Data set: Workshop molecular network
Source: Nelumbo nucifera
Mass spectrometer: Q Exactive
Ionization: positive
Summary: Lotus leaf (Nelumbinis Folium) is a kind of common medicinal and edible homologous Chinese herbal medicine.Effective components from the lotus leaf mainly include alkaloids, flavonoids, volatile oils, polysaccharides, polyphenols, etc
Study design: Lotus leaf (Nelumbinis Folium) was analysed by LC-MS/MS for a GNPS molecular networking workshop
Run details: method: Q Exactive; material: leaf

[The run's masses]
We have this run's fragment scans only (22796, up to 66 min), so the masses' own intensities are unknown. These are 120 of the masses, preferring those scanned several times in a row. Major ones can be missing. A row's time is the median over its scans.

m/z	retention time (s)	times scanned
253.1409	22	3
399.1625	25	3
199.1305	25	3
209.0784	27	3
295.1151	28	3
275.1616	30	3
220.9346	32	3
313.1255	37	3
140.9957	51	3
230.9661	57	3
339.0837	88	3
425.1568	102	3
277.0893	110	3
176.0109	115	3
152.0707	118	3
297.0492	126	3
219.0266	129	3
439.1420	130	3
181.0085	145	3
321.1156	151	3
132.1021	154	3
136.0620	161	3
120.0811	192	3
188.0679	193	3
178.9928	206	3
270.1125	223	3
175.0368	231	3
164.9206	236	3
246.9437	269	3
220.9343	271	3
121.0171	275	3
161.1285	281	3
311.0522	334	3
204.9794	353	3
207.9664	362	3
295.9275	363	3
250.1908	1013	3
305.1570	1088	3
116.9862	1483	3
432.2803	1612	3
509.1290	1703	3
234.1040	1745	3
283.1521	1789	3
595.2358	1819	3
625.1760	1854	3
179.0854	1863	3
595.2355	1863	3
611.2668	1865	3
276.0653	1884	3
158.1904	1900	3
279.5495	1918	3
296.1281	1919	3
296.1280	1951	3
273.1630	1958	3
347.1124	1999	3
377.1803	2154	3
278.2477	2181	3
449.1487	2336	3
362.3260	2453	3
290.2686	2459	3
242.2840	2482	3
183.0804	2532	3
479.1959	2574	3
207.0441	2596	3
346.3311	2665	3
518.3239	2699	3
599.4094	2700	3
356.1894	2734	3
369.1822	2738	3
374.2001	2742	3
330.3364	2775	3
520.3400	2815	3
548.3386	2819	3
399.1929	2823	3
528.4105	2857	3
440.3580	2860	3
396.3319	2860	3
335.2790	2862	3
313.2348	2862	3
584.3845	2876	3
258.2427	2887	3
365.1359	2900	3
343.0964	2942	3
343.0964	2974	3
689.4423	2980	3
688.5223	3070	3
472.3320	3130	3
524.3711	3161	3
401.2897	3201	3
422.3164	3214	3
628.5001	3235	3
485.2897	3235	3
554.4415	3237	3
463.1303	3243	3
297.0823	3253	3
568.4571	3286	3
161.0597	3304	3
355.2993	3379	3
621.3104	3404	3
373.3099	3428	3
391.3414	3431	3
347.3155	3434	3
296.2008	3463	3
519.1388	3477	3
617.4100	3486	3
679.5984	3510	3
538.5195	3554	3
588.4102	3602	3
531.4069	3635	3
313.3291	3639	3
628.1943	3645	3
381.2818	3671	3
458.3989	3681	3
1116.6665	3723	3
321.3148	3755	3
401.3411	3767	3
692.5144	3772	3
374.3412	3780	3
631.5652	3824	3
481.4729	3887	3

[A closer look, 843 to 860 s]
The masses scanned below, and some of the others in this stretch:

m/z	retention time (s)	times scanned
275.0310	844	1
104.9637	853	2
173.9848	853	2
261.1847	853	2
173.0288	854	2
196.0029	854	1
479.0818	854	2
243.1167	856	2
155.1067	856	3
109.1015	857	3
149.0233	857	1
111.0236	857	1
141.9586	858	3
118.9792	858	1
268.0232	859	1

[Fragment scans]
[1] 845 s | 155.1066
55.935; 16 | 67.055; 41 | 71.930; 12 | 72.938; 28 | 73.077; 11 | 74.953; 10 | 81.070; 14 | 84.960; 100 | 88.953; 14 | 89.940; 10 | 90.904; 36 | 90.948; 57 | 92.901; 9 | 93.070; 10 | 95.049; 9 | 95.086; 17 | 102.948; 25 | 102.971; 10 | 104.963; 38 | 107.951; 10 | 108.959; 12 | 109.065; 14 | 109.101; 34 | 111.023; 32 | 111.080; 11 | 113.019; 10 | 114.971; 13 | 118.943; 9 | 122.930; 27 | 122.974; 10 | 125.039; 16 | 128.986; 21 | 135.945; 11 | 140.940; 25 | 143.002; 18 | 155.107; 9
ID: Ion C9H15O2+, likely [M+H]+ of C9H14O2; structure open. Much of the strong signal is not assigned to this ion.

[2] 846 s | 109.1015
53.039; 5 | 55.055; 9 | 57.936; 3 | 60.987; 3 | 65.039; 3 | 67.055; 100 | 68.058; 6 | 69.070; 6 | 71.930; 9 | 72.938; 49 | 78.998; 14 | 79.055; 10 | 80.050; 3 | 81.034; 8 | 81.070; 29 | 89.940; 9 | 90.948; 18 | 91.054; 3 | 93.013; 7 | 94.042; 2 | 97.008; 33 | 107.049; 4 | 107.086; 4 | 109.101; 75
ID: Ion formula probably C8H13+. Confidence 0.70.
Annotated peaks:
  109.101 C8H13+ (precursor)
  81.070 C6H9+ (C2H4 lost)
  79.055 C6H7+ (C2H6 lost)
  69.070 C5H9+ (C3H4 lost)
  67.055 C5H7+ (C3H6 lost)
  55.055 C4H7+ (C4H6 lost)
  53.039 C4H5+ (C4H8 lost)

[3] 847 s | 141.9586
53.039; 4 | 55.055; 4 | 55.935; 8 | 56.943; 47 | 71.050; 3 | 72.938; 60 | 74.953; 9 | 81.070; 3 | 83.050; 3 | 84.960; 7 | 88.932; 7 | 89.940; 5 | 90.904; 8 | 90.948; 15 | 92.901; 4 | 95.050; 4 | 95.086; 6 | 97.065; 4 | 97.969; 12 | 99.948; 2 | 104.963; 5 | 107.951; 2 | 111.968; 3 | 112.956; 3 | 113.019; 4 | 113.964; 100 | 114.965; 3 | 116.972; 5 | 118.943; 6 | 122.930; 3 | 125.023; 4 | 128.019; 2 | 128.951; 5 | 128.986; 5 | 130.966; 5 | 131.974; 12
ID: Reads as inorganic or metal-containing ion. Confidence 0.80.

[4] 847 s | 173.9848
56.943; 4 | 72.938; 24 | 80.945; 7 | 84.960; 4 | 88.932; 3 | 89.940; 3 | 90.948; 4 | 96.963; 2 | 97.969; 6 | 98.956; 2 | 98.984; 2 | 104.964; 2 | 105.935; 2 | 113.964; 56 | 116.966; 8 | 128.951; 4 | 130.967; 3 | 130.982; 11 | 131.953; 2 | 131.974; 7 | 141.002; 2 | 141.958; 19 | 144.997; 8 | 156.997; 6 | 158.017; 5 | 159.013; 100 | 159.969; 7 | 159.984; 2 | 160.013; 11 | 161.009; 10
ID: Reads as inorganic or metal-containing ion. Confidence 0.80.

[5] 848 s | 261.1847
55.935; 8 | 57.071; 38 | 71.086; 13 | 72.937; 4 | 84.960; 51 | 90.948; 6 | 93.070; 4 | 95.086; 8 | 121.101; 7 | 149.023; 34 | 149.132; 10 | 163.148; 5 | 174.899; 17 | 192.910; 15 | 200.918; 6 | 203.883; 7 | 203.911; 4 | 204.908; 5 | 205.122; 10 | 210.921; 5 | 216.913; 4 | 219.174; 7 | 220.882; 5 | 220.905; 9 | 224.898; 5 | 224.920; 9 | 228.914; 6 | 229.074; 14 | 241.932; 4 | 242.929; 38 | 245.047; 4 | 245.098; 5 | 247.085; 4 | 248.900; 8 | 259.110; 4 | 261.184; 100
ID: Ion formula probably C17H25O2+. The call may need more than this one scan.

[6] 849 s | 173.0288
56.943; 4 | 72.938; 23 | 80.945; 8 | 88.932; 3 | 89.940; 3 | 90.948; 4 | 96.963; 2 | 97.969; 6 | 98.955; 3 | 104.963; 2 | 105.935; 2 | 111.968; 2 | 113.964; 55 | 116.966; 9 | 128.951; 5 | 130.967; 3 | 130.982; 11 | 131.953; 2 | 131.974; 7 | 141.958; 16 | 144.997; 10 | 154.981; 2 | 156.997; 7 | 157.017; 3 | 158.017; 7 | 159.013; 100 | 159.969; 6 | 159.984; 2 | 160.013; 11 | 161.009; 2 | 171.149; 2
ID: Reads as inorganic or metal-containing ion. Confidence 0.80.

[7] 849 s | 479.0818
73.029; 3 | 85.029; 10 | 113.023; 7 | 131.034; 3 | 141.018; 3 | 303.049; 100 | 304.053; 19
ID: Ion formula C21H19O13+; adduct and structure open.

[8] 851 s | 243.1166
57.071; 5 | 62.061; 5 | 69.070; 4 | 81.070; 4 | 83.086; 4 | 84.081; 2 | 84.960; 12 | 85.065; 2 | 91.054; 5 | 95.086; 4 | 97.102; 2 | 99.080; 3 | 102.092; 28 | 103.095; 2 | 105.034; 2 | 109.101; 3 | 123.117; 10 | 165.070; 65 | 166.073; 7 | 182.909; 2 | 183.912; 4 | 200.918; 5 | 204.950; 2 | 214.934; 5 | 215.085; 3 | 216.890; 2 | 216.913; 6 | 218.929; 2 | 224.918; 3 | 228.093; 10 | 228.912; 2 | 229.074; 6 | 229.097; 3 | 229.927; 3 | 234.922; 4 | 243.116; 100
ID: [M+H-H2O]+ of C19H16O; best candidate, uncertain: Triphenylmethanol, OC(c1ccccc1)(c1ccccc1)c1ccccc1. Confidence 0.56.
Annotated peaks:
  243.116 C19H15+ (precursor)
  228.093 C18H12+•
  215.085 C17H11+ (C2H4 lost)
  165.070 C13H9+ (C6H6 lost)
  91.054 C7H7+ (C12H8 lost)
Ranked candidates:
  Triphenylmethanol, OC(c1ccccc1)(c1ccccc1)c1ccccc1 as [M+H-H2O]+, p=0.56
  9-phenyl-9H-fluorene, c1ccc(C2c3ccccc3-c3ccccc32)cc1 as [M+H]+, p=0.03
  other, p=0.41

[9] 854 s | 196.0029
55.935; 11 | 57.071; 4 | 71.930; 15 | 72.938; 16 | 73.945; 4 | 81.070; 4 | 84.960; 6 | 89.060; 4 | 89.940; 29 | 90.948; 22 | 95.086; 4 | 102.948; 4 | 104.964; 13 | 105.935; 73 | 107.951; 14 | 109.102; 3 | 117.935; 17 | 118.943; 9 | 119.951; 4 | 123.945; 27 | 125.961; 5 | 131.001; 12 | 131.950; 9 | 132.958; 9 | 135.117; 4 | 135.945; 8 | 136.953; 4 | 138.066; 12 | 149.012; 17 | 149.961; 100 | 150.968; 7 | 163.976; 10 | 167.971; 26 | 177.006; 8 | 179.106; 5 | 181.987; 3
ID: Reads as inorganic or metal-containing ion. Confidence 0.80.

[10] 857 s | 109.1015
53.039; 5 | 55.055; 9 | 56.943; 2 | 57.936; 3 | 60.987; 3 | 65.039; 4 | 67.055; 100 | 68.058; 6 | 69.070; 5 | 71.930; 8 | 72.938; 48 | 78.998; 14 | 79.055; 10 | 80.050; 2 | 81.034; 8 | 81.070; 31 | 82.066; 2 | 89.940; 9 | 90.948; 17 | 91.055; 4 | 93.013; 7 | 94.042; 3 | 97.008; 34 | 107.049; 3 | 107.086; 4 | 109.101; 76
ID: Ion formula probably C8H13+. Confidence 0.70.
Annotated peaks:
  109.101 C8H13+ (precursor)
  81.070 C6H9+ (C2H4 lost)
  79.055 C6H7+ (C2H6 lost)
  69.070 C5H9+ (C3H4 lost)
  67.055 C5H7+ (C3H6 lost)
  55.055 C4H7+ (C4H6 lost)
  53.039 C4H5+ (C4H8 lost)

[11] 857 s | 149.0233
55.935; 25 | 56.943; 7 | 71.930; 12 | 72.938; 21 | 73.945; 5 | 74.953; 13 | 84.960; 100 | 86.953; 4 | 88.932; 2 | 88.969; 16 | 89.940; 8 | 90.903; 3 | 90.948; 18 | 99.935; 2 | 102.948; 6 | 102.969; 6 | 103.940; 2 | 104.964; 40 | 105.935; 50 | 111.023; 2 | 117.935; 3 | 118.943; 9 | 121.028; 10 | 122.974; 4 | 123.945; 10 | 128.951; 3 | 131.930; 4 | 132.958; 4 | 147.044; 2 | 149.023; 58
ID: Reads as inorganic or metal-containing ion. Confidence 0.80.

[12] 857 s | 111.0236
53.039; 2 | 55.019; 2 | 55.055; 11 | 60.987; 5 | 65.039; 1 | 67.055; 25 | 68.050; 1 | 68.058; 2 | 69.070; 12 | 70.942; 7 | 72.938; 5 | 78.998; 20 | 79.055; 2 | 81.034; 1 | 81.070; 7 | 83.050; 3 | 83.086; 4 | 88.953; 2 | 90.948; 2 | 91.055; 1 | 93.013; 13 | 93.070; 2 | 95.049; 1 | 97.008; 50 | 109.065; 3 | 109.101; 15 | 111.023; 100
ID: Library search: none. No formula scored well. Losses from the precursor: H2O to 93.013, CH4O to 78.998.

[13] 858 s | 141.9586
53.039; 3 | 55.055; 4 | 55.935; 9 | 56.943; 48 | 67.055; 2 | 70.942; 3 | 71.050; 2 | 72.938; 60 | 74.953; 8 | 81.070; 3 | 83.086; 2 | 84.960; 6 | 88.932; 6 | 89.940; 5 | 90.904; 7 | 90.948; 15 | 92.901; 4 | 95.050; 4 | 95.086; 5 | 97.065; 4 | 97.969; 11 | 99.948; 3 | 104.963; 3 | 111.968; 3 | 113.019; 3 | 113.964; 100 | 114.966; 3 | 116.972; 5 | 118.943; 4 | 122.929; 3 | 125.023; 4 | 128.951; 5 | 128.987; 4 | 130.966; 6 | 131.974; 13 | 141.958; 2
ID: Reads as inorganic or metal-containing ion. Confidence 0.80.

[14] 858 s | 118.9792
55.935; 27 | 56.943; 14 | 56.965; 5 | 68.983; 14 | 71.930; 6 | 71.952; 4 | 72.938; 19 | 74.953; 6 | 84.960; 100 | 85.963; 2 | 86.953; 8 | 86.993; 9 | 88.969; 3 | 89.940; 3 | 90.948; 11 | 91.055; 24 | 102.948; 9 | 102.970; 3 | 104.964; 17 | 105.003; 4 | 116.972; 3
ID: Reads as inorganic or metal-containing ion. Confidence 0.80.

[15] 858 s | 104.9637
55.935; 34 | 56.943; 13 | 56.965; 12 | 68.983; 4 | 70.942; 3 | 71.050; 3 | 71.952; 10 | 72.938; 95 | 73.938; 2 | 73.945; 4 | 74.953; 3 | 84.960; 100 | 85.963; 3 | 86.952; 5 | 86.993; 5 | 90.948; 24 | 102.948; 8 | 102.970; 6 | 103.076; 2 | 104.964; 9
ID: Reads as inorganic or metal-containing ion. Confidence 0.80.

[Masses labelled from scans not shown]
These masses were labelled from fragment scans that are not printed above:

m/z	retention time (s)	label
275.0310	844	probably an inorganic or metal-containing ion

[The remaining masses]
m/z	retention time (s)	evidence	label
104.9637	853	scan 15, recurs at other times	probably an inorganic or metal-containing ion (perhaps background, or a peak's tail)
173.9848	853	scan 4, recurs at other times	probably an inorganic or metal-containing ion (perhaps background, or a peak's tail)
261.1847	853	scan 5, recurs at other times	tentatively C17H25O2+ (perhaps background, or a peak's tail)
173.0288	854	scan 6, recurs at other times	probably an inorganic or metal-containing ion (perhaps background, or a peak's tail)
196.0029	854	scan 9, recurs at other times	probably an inorganic or metal-containing ion (perhaps background, or a peak's tail)
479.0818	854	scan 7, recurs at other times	probably C21H19O13+ (perhaps background, or a peak's tail)
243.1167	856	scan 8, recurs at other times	tentatively Triphenylmethanol, C19H16O [M+H-H2O]+ (perhaps background, or a peak's tail)
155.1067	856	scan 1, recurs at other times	probably C9H14O2 [M+H]+ (the spectrum may be mixed) (perhaps background, or a peak's tail)
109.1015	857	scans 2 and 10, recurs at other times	tentatively C8H13+ (perhaps background, or a peak's tail)
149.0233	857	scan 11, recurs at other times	probably an inorganic or metal-containing ion (perhaps background, or a peak's tail)
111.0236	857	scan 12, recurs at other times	unassigned (perhaps background, or a peak's tail)
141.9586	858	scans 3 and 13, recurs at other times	probably an inorganic or metal-containing ion (perhaps background, or a peak's tail)
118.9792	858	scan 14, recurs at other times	probably an inorganic or metal-containing ion (perhaps background, or a peak's tail)
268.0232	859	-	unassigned